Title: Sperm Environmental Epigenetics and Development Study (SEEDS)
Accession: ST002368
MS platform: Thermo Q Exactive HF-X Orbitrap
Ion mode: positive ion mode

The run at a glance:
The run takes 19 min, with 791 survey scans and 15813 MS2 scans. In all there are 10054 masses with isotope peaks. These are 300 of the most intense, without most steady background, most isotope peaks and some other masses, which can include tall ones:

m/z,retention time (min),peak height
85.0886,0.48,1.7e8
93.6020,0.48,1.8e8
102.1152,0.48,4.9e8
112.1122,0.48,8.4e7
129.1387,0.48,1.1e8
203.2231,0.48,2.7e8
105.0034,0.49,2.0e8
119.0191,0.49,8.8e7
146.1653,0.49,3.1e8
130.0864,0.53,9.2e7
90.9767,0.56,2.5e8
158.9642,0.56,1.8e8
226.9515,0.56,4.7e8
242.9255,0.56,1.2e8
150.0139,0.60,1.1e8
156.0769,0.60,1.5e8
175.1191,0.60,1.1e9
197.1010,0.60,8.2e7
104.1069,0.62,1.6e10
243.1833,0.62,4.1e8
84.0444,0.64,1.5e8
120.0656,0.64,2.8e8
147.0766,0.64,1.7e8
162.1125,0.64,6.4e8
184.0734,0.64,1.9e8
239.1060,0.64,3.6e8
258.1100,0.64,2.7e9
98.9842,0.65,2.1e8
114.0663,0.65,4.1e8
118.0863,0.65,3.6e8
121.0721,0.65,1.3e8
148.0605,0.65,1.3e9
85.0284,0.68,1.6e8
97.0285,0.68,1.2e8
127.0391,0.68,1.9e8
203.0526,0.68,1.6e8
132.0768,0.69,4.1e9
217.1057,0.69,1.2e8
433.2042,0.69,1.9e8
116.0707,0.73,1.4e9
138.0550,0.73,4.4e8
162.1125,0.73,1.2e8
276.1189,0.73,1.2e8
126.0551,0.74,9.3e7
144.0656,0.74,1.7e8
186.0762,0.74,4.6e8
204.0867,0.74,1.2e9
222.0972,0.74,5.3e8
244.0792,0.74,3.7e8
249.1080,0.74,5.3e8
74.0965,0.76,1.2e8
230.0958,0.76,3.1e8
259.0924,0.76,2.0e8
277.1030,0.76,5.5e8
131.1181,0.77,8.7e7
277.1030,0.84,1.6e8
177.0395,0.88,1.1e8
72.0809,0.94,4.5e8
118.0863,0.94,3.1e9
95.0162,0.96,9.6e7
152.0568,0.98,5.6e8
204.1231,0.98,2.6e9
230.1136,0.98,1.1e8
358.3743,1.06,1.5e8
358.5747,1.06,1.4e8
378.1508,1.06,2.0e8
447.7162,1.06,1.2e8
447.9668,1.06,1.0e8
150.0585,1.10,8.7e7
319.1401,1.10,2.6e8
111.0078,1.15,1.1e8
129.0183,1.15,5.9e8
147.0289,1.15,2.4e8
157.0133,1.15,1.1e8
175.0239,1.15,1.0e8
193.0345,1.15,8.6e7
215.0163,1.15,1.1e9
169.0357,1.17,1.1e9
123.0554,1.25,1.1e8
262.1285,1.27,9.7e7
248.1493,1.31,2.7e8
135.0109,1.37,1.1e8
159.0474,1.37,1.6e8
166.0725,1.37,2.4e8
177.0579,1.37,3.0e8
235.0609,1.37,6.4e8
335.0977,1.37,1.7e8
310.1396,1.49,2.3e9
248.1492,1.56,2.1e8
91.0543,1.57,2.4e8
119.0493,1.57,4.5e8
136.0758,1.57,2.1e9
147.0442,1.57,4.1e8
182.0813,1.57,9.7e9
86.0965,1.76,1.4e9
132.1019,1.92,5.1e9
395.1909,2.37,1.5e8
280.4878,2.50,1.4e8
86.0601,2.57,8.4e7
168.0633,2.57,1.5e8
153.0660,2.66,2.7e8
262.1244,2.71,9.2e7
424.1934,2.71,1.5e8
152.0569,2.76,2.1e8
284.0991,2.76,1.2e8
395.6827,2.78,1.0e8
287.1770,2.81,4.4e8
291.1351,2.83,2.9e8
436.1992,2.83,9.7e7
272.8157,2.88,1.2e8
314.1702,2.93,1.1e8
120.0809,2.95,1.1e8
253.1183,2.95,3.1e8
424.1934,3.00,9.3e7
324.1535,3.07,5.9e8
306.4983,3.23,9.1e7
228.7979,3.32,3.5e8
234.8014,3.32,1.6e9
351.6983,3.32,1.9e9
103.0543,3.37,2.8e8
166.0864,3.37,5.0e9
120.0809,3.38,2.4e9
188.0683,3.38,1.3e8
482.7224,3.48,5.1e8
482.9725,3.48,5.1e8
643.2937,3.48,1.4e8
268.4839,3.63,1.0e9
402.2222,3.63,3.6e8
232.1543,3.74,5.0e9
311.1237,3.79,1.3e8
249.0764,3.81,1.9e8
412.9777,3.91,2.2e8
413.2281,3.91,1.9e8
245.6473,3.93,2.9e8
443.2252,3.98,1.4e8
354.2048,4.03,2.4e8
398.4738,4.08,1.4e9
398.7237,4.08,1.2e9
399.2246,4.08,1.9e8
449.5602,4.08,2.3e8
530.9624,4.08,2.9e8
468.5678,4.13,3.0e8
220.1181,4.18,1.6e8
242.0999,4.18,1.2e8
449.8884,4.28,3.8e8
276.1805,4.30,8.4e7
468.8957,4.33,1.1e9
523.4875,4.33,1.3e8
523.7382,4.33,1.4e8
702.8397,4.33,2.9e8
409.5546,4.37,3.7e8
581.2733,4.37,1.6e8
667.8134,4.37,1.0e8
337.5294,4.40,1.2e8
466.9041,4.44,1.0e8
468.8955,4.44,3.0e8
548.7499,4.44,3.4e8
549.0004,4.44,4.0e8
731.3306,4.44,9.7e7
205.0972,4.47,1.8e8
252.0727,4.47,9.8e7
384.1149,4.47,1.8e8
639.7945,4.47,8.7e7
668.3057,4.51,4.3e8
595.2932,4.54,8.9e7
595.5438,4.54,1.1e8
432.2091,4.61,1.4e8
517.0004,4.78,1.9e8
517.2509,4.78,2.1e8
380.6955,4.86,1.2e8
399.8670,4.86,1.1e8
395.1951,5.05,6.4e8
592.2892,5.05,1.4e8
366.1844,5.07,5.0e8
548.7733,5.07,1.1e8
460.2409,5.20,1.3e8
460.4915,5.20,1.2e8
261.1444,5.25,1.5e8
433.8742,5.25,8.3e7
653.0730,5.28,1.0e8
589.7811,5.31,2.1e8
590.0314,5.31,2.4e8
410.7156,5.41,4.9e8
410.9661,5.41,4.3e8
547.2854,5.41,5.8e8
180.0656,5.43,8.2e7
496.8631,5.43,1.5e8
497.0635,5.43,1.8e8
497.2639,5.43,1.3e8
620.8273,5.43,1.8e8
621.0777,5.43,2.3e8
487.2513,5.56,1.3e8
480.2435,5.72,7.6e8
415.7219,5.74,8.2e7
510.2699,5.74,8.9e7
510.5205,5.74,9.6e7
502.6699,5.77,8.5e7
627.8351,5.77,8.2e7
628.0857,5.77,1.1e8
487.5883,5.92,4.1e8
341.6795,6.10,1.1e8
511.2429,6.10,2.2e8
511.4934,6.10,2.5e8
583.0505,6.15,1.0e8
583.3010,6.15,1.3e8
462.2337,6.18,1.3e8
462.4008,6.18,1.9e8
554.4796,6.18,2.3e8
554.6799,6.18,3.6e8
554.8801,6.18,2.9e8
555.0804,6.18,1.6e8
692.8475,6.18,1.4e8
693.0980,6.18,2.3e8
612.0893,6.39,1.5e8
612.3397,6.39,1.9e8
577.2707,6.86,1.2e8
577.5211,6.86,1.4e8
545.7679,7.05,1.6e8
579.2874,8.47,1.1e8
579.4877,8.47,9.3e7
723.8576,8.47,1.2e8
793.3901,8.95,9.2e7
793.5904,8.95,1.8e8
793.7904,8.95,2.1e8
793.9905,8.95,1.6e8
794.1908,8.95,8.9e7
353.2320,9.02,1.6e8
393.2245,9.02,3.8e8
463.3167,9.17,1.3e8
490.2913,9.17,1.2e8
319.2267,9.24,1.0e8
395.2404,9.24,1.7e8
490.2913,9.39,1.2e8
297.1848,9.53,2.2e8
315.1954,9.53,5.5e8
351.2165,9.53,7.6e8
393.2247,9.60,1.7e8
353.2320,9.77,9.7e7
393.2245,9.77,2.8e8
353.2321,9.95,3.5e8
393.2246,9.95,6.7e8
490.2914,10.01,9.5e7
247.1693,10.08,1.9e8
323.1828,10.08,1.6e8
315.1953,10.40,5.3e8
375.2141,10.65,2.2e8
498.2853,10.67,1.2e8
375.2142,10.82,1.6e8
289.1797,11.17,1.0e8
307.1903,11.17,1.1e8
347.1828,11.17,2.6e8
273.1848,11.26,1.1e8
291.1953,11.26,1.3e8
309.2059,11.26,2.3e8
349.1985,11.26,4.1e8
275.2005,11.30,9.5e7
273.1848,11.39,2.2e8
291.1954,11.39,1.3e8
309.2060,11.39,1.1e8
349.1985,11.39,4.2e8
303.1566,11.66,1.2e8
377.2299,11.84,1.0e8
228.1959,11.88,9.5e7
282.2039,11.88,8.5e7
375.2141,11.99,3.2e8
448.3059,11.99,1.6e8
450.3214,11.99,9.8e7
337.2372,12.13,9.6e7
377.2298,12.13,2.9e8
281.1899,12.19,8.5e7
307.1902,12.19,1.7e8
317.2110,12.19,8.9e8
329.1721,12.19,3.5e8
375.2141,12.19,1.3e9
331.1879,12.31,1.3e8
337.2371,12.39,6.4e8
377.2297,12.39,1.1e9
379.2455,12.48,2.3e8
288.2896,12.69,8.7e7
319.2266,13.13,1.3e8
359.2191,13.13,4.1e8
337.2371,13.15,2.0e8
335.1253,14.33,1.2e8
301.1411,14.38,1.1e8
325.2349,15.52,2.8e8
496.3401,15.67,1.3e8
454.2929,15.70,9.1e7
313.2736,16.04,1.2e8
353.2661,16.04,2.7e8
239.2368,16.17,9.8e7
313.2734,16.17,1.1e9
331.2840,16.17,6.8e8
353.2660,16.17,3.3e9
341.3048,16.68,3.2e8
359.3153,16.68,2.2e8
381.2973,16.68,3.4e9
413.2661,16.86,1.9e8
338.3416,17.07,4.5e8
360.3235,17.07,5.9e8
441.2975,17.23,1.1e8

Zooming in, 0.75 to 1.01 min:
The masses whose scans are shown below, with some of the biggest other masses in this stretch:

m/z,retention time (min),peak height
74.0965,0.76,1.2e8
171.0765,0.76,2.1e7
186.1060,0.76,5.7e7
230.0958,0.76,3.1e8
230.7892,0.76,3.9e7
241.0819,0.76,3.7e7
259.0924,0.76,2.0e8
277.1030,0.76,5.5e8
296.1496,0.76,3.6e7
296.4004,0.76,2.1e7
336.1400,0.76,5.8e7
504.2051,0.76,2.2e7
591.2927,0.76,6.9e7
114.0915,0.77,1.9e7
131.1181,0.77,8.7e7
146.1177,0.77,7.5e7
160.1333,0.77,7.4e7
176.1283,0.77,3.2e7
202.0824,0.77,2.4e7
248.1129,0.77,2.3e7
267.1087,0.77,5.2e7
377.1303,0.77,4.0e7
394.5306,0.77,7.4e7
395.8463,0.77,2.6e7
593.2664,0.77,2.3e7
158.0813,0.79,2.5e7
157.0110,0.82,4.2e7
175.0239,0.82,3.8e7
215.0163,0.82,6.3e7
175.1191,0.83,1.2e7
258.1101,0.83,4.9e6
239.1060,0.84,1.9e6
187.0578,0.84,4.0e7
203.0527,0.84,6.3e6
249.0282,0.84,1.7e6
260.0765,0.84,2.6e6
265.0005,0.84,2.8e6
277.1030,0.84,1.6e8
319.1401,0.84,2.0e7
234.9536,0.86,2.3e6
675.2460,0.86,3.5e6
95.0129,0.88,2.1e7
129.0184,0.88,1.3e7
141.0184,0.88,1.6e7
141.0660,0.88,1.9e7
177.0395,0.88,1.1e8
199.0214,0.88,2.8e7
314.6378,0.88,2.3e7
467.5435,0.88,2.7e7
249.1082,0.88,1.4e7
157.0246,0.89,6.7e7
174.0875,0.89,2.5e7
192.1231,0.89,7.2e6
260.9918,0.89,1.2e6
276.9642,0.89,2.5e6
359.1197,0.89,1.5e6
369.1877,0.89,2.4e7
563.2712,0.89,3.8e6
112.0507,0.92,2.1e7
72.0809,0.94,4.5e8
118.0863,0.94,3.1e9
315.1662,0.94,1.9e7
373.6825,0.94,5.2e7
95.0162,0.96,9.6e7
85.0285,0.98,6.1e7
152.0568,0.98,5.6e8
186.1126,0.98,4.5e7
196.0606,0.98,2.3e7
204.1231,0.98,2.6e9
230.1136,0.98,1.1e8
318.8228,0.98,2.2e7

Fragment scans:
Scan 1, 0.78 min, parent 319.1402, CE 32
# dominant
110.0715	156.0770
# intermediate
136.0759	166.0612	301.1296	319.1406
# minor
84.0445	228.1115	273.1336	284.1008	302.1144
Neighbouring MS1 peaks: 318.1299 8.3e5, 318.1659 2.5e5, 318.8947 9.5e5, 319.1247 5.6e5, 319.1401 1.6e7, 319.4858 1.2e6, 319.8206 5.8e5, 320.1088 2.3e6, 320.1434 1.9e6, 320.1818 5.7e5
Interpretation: Likely YH dipeptide, NC(Cc1ccc(O)cc1)C(=O)NC(Cc1cnc[nH]1)C(=O)O or a close isomer (C15H18N4O4, [M+H]+). Estimated probability 0.75. Likely class: Carboxylic acids and derivatives.
Peak formulas, by exact mass:
84.0445 C4H6NO+
110.0715 C5H8N3+
136.0759 C8H10NO+
156.0770 C6H10N3O2+
166.0612 C7H8N3O2+
301.1296 C15H17N4O3+ (H2O lost)
319.1406 C15H19N4O4+ (precursor)

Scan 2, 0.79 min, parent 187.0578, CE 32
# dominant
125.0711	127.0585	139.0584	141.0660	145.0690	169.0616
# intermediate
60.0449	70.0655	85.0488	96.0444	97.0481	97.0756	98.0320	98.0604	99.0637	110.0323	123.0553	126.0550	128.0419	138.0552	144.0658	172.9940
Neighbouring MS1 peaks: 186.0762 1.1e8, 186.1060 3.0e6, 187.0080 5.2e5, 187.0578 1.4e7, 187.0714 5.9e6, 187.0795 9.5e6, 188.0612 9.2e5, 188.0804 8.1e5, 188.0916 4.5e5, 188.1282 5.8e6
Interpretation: Composition C6H12NaO5+; not identified further. This ion alone may not settle the call. Some main peaks are unassigned, so the spectrum may be mixed. The spectrum may be mixed.

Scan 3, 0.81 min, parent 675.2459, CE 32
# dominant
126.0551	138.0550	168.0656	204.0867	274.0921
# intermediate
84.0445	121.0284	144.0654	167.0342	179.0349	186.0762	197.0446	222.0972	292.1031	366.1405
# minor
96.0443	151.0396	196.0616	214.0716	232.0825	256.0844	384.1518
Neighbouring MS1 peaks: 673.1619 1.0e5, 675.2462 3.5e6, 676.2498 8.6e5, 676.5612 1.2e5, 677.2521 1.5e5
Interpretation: 3'-SLN, CC(=O)NC1C(O)OC(CO)C(OC2OC(CO)C(O)C(OC3(C(=O)O)CC(O)C(NC(C)=O)C(C(O)C(O)CO)O3)C2O)C1O or a close isomer (C25H42N2O19, [M+H]+). Estimated probability 1.00.
Peak formulas, by exact mass:
84.0445 C4H6NO+
96.0443 C5H6NO+
121.0284 C7H5O2+
126.0551 C6H8NO2+
138.0550 C7H8NO2+
144.0654 C6H10NO3+
151.0396 C8H7O3+
167.0342 C8H7O4+
168.0656 C8H10NO3+
179.0349 C9H7O4+
186.0762 C8H12NO4+
197.0446 C9H9O5+
204.0867 C8H14NO5+
222.0972 C8H16NO6+
274.0921 C11H16NO7+
292.1031 C11H18NO8+
366.1405 C14H24NO10+
384.1518 C14H26NO11+

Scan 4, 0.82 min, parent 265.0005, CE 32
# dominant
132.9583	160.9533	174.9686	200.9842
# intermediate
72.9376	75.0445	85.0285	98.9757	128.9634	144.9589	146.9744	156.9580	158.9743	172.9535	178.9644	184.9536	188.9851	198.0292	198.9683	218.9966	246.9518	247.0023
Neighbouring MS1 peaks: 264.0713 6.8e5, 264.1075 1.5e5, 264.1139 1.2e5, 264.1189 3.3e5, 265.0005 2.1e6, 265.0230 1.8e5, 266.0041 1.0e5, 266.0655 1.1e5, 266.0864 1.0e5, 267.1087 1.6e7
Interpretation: Likely inorganic or metal-containing ion. Estimated probability 0.80.

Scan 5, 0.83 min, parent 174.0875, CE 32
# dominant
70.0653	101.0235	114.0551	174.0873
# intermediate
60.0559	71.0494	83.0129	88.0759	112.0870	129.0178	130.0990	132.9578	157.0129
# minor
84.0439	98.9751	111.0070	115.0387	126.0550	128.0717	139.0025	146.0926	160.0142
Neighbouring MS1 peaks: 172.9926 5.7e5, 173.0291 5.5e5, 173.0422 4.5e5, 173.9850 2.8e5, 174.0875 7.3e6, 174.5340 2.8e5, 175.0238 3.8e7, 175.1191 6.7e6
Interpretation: [M+H]+ of C6H11N3O3; best candidate, uncertain: 2-oxoarginine, N=C(N)NCCCC(=O)C(=O)O. Estimated probability 0.66.
Peak formulas, by exact mass:
70.0653 C4H8N+
71.0494 C4H7O+
83.0129 C4H3O2+ (C2H9N3O lost)
84.0439 C4H6NO+ (C2H6N2O2 lost)
88.0759 C4H10NO+ (C2H2N2O2 lost)
101.0235 C4H5O3+ (C2H7N3 lost)
112.0870 C5H10N3+ (CH2O3 lost)
114.0551 C5H8NO2+ (CH4N2O lost)
115.0387 C5H7O3+ (CH5N3 lost)
146.0926 C5H12N3O2+ (CO lost)
174.0873 C6H12N3O3+ (precursor)
Ranked candidates for C6H11N3O3 [M+H]+:
66% 2-oxoarginine, N=C(N)NCCCC(=O)C(=O)O
34% none of these

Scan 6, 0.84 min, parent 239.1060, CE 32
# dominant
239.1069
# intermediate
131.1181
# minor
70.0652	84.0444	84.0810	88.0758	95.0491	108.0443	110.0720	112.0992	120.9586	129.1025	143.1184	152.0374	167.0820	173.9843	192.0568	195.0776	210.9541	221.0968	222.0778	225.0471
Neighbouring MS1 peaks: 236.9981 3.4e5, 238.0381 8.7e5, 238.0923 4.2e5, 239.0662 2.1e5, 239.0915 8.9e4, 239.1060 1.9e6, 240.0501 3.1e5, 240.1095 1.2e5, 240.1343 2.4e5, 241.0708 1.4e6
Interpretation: [M+H]+ of C8H18N2O4S. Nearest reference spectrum 4-(2-Hydroxyethyl)-1-piperazineethanesulfonic acid, O=S(=O)([O-])CCN1CC[NH+](CCO)CC1; the fit is partial, so an isomer is as likely. (Organoheterocyclic compounds / Diazinanes).
Peak formulas, by exact mass:
70.0652 C4H8N+
84.0810 C5H10N+
88.0758 C4H10NO+
131.1181 C6H15N2O+
143.1184 C7H15N2O+ (CH4O3S lost)
152.0374 C4H10NO3S+ (C4H9NO lost)
239.1069 C8H19N2O4S+ (precursor)

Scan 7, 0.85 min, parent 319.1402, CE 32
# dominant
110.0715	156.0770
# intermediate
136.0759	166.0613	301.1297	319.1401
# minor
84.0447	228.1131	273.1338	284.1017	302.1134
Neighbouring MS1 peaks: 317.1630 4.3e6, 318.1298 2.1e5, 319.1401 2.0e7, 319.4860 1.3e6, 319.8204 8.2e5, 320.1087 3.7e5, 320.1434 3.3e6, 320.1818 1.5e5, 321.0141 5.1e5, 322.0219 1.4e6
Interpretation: Likely YH dipeptide, NC(Cc1ccc(O)cc1)C(=O)NC(Cc1cnc[nH]1)C(=O)O or a close isomer (C15H18N4O4, [M+H]+). Estimated probability 0.75. Likely class: Carboxylic acids and derivatives.
Peak formulas, by exact mass:
84.0447 C4H6NO+
110.0715 C5H8N3+
136.0759 C8H10NO+
156.0770 C6H10N3O2+
166.0613 C7H8N3O2+
228.1131 C13H14N3O+ (C2H5NO3 lost)
301.1297 C15H17N4O3+ (H2O lost)
319.1401 C15H19N4O4+ (precursor)

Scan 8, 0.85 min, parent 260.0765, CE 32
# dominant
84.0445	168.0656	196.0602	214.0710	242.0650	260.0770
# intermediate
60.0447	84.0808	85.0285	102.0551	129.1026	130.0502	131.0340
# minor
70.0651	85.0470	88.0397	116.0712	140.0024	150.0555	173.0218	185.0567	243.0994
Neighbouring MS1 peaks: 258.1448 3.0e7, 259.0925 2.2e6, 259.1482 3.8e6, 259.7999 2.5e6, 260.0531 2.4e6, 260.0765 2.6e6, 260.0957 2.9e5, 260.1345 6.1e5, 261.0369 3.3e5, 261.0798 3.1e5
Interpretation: Likely formula C10H13NO7 ([M+H]+, ion C10H14NO7+). Estimated probability 0.84. Likely class: Carboxylic acids and derivatives. The spectrum may be mixed.
Peak formulas, by exact mass:
60.0447 C2H6NO+
70.0651 C4H8N+
84.0445 C4H6NO+
84.0808 C5H10N+
85.0285 C4H5O2+
88.0397 C3H6NO2+
102.0551 C4H8NO2+
116.0712 C5H10NO2+
130.0502 C5H8NO3+
131.0340 C5H7O4+
150.0555 C8H8NO2+
168.0656 C8H10NO3+ (C2H4O4 lost)
196.0602 C9H10NO4+ (CH2O2 + H2O lost)
214.0710 C9H12NO5+ (CH2O2 lost)
260.0770 C10H14NO7+ (precursor)
Ranked candidates:
13% O=C(O)CCC(C(=O)O)N1C(=O)CCC1C(=O)O as [M+H]+ (in silico)
5% 2-(1,3-dicarboxypropylamino)pentanedioic acid, O=C(O)CCC(NC(CCC(=O)O)C(=O)O)C(=O)O as [M+H-H2O]+
82% none of these

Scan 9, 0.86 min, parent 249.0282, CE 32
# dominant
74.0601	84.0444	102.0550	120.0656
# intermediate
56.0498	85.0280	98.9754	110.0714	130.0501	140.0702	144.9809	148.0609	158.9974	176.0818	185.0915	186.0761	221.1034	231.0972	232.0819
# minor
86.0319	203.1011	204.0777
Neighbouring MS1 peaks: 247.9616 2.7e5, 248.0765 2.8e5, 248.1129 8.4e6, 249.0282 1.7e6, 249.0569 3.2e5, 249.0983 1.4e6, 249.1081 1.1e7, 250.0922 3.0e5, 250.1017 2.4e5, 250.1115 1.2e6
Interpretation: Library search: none. No formula scored well. Fragments with one fitting formula: 148.0609 C5H10NO4+, 130.0501 C5H8NO3+, 110.0714 C5H8N3+, 102.0550 C4H8NO2+, 85.0280 C4H5O2+, 84.0444 C4H6NO+, 74.0601 C3H8NO+, 56.0498 C3H6N+. The spectrum may be mixed.

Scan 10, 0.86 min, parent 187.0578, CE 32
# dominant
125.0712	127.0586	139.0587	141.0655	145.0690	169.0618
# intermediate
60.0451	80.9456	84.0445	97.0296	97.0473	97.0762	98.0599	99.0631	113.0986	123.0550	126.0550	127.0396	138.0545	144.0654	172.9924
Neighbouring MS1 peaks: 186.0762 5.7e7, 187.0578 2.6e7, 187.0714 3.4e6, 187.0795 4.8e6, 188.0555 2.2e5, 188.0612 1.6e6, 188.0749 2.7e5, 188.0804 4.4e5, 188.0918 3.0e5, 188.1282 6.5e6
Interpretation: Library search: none. No formula scored well. Fragments with one fitting formula: 141.0655 C6H9N2O2+, 123.0550 C6H7N2O+, 84.0445 C4H6NO+.

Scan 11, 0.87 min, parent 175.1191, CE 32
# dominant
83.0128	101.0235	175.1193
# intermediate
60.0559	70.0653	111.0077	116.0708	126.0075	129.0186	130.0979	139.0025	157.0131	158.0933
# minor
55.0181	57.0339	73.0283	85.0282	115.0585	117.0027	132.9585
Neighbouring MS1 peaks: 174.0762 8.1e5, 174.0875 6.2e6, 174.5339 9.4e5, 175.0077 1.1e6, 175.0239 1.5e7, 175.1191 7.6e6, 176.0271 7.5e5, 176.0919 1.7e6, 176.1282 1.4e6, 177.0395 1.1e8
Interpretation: Composition C6H15N4O2+; not identified further. The spectrum may be mixed.

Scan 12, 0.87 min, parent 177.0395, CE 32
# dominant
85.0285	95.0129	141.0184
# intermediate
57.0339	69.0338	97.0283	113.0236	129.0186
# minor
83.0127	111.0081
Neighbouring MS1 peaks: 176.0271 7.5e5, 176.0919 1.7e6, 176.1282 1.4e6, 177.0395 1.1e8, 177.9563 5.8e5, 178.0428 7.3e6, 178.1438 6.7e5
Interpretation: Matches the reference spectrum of Ascorbic acid. Formula C6H8O6, ion [M+H]+, structure O=C1OC(C(O)CO)C(O)=C1O. Could also be OCC(O)c1oc(O)c(O)c1O.
Peak formulas, by exact mass:
57.0339 C3H5O+
69.0338 C4H5O+
83.0127 C4H3O2+ (C2H6O4 lost)
85.0285 C4H5O2+ (C2H4O4 lost)
95.0129 C5H3O2+
97.0283 C5H5O2+ (CH4O4 lost)
111.0081 C5H3O3+
113.0236 C5H5O3+ (CH2O2 + H2O lost)
129.0186 C5H5O4+ (CH4O2 lost)
141.0184 C6H5O4+ (2 H2O lost)

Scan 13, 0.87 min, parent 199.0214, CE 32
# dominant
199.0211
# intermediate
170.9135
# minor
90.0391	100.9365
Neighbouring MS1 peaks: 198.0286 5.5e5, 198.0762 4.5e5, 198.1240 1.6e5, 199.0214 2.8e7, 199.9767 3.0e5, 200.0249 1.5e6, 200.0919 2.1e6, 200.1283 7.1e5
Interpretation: Comes out with scan 12, and the two masses fit one molecule, C6H8O6, as [M+H]+ there and [M+Na]+ here. So this ion is probably C6H8NaO6+.

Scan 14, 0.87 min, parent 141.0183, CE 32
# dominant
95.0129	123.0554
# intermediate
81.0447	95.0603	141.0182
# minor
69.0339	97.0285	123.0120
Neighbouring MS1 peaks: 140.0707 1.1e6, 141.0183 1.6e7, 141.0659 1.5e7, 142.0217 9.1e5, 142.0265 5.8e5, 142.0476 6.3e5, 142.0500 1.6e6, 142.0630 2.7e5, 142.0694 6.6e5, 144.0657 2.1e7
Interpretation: Elutes with scan 12, whose fragments include this mass, so it may be a piece broken off in the ion source. From this scan alone: Composition C6H5O4+; not identified further. May be an in-source fragment. Some main peaks are unassigned, so the spectrum may be mixed. The spectrum may be mixed.

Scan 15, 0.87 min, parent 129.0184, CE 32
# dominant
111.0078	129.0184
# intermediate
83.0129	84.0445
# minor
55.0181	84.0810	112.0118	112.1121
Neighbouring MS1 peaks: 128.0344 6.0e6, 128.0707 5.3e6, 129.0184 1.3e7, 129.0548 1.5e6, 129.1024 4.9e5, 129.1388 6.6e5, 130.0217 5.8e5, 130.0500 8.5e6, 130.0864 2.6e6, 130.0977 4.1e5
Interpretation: Elutes with scan 12, whose fragments include this mass, so it may be a piece formed before the scan. From this scan alone: Likely formula C5H4O4 ([M+H]+, ion C5H5O4+). Estimated probability 0.92.
Peak formulas, by exact mass:
55.0181 C3H3O+ (C2H2O3 lost)
83.0129 C4H3O2+ (CH2O2 lost)
111.0078 C5H3O3+ (H2O lost)
129.0184 C5H5O4+ (precursor)

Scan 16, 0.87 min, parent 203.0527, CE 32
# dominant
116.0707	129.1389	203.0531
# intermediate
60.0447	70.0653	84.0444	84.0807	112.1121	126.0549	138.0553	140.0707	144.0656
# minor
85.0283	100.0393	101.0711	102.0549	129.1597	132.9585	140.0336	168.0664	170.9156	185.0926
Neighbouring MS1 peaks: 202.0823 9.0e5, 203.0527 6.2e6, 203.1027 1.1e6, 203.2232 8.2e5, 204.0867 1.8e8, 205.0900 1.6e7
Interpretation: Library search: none. No formula scored well. Fragments with one fitting formula: 138.0553 C7H8NO2+, 126.0549 C6H8NO2+, 100.0393 C4H6NO2+, 84.0444 C4H6NO+, 60.0447 C2H6NO+.

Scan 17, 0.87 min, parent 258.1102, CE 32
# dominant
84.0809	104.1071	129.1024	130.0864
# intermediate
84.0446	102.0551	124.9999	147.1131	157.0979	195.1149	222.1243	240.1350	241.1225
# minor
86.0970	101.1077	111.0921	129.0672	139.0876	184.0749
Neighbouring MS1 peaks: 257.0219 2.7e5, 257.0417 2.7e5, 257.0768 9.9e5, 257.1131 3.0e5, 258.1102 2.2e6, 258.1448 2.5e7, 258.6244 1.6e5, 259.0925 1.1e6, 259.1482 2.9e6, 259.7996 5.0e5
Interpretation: Composition C8H21NO6P+; not identified further. The spectrum may be mixed.

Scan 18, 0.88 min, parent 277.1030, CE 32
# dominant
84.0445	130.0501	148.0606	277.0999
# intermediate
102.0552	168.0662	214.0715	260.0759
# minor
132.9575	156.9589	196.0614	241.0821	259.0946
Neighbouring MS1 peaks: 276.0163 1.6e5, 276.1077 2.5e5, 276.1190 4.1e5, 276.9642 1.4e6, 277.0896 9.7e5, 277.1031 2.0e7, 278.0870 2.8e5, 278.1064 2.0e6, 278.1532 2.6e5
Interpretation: Putatively .gamma.-Glutamyl-L-glutamic Acid (C10H16N2O7, [M+H]+): NC(CCC(=O)NC(CCC(=O)O)C(=O)O)C(=O)O. Compound class: Carboxylic acids and derivatives.
Peak formulas, by exact mass:
84.0445 C4H6NO+
102.0552 C4H8NO2+ from *CCC(N)C(=O)O
130.0501 C5H8NO3+ from *C(=O)CCC(N)C(=O)O
148.0606 C5H10NO4+ from *NC(CCC(=O)O)C(=O)O
168.0662 C8H10NO3+
196.0614 C9H10NO4+
214.0715 C9H12NO5+ (CH5NO2 lost)
241.0821 C10H13N2O5+ (2 H2O lost)
260.0759 C10H14NO7+ (NH3 lost)

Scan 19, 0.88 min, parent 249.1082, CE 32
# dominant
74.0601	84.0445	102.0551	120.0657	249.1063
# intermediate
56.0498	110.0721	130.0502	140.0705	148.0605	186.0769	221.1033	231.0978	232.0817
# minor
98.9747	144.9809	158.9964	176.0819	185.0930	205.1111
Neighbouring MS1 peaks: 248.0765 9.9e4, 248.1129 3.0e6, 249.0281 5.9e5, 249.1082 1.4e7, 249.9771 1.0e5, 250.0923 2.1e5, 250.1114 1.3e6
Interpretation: [M+H]+ of C9H16N2O6, probably gamma-glutamylthreonine, CC(O)C(NC(=O)CCC(N)C(=O)O)C(=O)O. Estimated probability 0.77. Likely class: Carboxylic acids and derivatives.
Peak formulas, by exact mass:
56.0498 C3H6N+
74.0601 C3H8NO+
84.0445 C4H6NO+
102.0551 C4H8NO2+ from *CCC(N)C(=O)O
120.0657 C4H10NO3+ from *NC(C(=O)O)C(C)O
130.0502 C5H8NO3+ from *C(=O)CCC(N)C(=O)O
140.0705 C7H10NO2+
148.0605 C5H10NO4+ from *C(=O)NC(C(=O)O)C(C)O
185.0930 C8H13N2O3+ (CH2O2 + H2O lost)
186.0769 C8H12NO4+ (CH5NO2 lost)
231.0978 C9H15N2O5+ (H2O lost)
232.0817 C9H14NO6+ (NH3 lost)
249.1063 C9H17N2O6+ (precursor)
Ranked candidates for C9H16N2O6 [M+H]+:
77% gamma-glutamylthreonine, CC(O)C(NC(=O)CCC(N)C(=O)O)C(=O)O
23% none of these

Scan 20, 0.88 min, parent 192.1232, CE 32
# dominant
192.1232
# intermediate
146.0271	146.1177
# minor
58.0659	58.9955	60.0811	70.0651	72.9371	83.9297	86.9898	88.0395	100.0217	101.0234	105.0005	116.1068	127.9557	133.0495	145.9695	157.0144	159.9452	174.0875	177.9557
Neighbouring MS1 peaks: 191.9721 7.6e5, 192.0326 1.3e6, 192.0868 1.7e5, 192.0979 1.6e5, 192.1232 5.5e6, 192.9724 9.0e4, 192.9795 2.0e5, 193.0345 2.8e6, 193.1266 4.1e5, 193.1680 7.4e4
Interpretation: Composition C8H18NO4+; not identified further.

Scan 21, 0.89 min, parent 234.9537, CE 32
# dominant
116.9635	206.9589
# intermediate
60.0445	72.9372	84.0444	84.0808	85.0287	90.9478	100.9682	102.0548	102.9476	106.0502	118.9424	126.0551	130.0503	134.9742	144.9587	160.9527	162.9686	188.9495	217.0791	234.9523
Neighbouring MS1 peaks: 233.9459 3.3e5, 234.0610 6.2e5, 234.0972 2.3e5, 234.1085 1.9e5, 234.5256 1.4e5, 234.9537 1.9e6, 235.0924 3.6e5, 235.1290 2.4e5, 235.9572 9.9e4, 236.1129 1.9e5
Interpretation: Likely inorganic or metal-containing ion. Estimated probability 0.80.

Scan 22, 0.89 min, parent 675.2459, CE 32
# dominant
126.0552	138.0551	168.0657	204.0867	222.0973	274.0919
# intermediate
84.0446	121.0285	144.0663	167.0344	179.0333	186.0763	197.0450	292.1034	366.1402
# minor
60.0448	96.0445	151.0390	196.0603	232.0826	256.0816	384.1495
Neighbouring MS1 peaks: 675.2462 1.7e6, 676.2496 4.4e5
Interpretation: Putatively 3'-SLN (C25H42N2O19, [M+H]+): CC(=O)NC1C(O)OC(CO)C(OC2OC(CO)C(O)C(OC3(C(=O)O)CC(O)C(NC(C)=O)C(C(O)C(O)CO)O3)C2O)C1O The spectrum does not separate it from 6'-SLN (CC(=O)NC1C(O)OC(CO)C(OC2OC(COC3(C(=O)O)CC(O)C(NC(C)=O)C(C(O)C(O)CO)O3)C(O)C(O)C2O)C1O).
Peak formulas, by exact mass:
84.0446 C4H6NO+
96.0445 C5H6NO+
121.0285 C7H5O2+
126.0552 C6H8NO2+
138.0551 C7H8NO2+
144.0663 C6H10NO3+
151.0390 C8H7O3+
167.0344 C8H7O4+
168.0657 C8H10NO3+
179.0333 C9H7O4+
186.0763 C8H12NO4+
196.0603 C9H10NO4+
197.0450 C9H9O5+
204.0867 C8H14NO5+
222.0973 C8H16NO6+
232.0826 C9H14NO6+
256.0816 C11H14NO6+
274.0919 C11H16NO7+
292.1034 C11H18NO8+
366.1402 C14H24NO10+

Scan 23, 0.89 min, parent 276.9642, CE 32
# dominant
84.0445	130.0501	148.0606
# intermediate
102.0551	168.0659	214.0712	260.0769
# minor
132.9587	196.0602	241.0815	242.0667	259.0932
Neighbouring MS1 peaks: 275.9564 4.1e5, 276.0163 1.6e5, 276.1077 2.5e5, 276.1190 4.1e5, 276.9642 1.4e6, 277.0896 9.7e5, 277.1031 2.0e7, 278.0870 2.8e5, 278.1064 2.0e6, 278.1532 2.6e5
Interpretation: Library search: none. No formula scored well. The spectrum may be mixed.

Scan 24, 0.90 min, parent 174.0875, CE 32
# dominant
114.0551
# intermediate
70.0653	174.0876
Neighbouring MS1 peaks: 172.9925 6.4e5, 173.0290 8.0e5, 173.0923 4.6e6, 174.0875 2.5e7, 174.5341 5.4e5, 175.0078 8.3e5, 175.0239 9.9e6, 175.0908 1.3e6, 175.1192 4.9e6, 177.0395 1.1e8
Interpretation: [M+H]+ of C6H11N3O3; best candidate, uncertain: 2-oxoarginine, N=C(N)NCCCC(=O)C(=O)O. Estimated probability 0.69.
Peak formulas, by exact mass:
70.0653 C4H8N+
114.0551 C5H8NO2+ (CH4N2O lost)
174.0876 C6H12N3O3+ (precursor)
Ranked candidates for C6H11N3O3 [M+H]+:
69% 2-oxoarginine, N=C(N)NCCCC(=O)C(=O)O
31% none of these

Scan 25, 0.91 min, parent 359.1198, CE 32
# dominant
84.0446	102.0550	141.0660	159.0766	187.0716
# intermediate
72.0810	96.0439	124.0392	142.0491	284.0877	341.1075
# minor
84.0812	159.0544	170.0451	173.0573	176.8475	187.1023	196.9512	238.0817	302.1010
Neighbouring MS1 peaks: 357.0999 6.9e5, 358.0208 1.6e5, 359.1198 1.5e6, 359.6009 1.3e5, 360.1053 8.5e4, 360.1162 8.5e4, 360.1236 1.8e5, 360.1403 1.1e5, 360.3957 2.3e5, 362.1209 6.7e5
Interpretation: Composition C13H19N4O8+; not identified further. Estimated probability 0.94.
Peak formulas, by exact mass:
72.0810 C4H10N+
84.0446 C4H6NO+
84.0812 C5H10N+
96.0439 C5H6NO+
102.0550 C4H8NO2+
124.0392 C6H6NO2+
141.0660 C6H9N2O2+
142.0491 C6H8NO3+
159.0766 C6H11N2O3+
187.0716 C7H11N2O4+
284.0877 C11H14N3O6+ (C2H5NO2 lost)
Ranked candidates for C13H20N4O9 [M+H-H2O]+:
15% NCC(=O)NC(CCC(=O)O)C(=O)NC(CC(=O)O)C(=O)NCC(=O)O (in silico)
85% none of these

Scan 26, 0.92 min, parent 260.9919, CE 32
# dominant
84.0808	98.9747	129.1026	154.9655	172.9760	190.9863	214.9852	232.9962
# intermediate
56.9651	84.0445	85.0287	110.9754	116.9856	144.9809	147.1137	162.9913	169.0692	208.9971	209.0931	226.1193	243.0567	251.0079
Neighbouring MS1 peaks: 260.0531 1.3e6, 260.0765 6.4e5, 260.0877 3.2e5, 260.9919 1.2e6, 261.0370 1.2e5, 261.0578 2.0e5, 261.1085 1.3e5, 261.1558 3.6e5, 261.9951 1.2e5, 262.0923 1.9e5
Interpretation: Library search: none. No formula scored well. Precursor loses CO to 232.9962. Fragments with one fitting formula: 85.0287 C4H5O2+.

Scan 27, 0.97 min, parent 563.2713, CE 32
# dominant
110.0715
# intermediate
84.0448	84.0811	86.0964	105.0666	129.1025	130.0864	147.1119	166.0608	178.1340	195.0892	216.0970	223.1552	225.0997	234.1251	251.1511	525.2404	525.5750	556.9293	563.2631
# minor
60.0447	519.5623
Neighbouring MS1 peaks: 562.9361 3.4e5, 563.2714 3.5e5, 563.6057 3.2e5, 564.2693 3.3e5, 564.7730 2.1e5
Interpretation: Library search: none. No formula scored well. Fragments with one fitting formula: 166.0608 C7H8N3O2+, 130.0864 C6H12NO2+, 129.1025 C6H13N2O+, 110.0715 C5H8N3+, 86.0964 C5H12N+, 84.0811 C5H10N+, 84.0448 C4H6NO+. The spectrum may be mixed.

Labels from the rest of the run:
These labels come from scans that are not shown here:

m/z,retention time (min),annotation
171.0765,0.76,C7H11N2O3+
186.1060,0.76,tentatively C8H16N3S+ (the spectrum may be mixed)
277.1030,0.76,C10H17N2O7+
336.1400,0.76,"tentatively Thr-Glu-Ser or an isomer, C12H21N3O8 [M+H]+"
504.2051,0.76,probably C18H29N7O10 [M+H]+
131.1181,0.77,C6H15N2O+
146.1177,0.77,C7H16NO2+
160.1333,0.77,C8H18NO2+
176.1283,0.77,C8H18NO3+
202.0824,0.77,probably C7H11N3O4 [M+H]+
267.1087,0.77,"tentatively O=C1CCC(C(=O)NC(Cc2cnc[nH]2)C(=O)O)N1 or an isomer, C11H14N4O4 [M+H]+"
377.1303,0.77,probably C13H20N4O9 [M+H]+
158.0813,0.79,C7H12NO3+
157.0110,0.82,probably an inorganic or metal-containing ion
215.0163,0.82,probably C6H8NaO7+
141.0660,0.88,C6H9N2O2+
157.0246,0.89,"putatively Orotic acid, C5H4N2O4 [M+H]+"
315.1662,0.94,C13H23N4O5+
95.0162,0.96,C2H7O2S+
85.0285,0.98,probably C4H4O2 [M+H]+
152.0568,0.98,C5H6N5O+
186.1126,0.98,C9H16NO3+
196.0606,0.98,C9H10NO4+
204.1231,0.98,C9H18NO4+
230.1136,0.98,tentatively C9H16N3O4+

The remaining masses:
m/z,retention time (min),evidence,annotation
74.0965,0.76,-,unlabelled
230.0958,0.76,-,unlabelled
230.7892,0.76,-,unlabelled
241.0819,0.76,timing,probably [M+H-2H2O]+ of the molecule that gives 277.1030 (C10H16N2O7)
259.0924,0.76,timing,probably [M+H-H2O]+ of the molecule that gives 277.1030 (C10H16N2O7)
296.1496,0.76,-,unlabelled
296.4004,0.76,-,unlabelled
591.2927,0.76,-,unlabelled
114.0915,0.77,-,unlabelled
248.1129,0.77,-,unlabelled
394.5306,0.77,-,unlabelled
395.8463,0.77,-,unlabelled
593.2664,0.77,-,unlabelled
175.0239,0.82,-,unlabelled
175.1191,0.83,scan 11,probably C6H15N4O2+ (the spectrum may be mixed)
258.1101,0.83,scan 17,probably C8H21NO6P+ (the spectrum may be mixed)
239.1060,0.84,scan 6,"tentatively 4-(2-Hydroxyethyl)-1-piperazineethanesulfonic acid or an isomer, C8H18N2O4S [M+H]+, usually a lab contaminant"
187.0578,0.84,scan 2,probably C6H12NaO5+ (the spectrum may be mixed)
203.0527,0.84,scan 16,unlabelled
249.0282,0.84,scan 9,unlabelled
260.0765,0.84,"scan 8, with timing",probably [M+H-NH3]+ of the molecule that gives 277.1030 (putatively .gamma.-Glutamyl-L-glutamic Acid)
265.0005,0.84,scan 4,probably an inorganic or metal-containing ion
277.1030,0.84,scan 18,"putatively .gamma.-Glutamyl-L-glutamic Acid, C10H16N2O7 [M+H]+"
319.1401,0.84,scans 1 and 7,"likely YH dipeptide or an isomer, C15H18N4O4 [M+H]+"
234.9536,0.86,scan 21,probably an inorganic or metal-containing ion
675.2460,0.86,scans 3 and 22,"3'-SLN or an isomer, C25H42N2O19 [M+H]+"
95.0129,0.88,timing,probably an in-source fragment of the molecule that gives 177.0395 (putatively Ascorbic acid or an isomer)
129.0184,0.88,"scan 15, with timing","C5H5O4+, probably an in-source fragment of the molecule that gives 177.0395 (putatively Ascorbic acid or an isomer)"
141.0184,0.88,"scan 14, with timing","C6H5O4+, probably an in-source fragment of the molecule that gives 177.0395 (putatively Ascorbic acid or an isomer)"
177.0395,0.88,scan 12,"putatively Ascorbic acid or an isomer, C6H8O6 [M+H]+"
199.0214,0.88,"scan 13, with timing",probably [M+Na]+ of the molecule that gives 177.0395 (putatively Ascorbic acid or an isomer)
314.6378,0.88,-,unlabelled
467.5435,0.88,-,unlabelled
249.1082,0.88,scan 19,"likely gamma-glutamylthreonine, C9H16N2O6 [M+H]+"
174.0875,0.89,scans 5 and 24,"tentatively 2-oxoarginine, C6H11N3O3 [M+H]+"
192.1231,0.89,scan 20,probably C8H18NO4+
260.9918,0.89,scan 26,unlabelled
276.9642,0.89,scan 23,unlabelled
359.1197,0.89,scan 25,C13H19N4O8+
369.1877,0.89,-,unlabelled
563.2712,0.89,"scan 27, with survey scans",probably an isotope peak of 562.9369
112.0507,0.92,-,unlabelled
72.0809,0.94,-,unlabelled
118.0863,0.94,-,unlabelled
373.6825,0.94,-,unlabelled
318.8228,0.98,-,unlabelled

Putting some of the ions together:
- At 0.76 min, 3 masses probably come from one molecule, C10H16N2O7: 277.1030 [M+H]+, 259.0924 [M+H-H2O]+ and 241.0819 [M+H-2H2O]+.
- At 0.84 min, 2 masses probably come from one molecule, putatively .gamma.-Glutamyl-L-glutamic Acid (C10H16N2O7): 277.1030 [M+H]+ and 260.0765 [M+H-NH3]+.
- At 0.88 min, 5 masses probably come from one molecule, putatively Ascorbic acid or an isomer (C6H8O6): 177.0395 [M+H]+, 199.0214 [M+Na]+, 95.0129 fragment, 129.0184 fragment and 141.0184 fragment.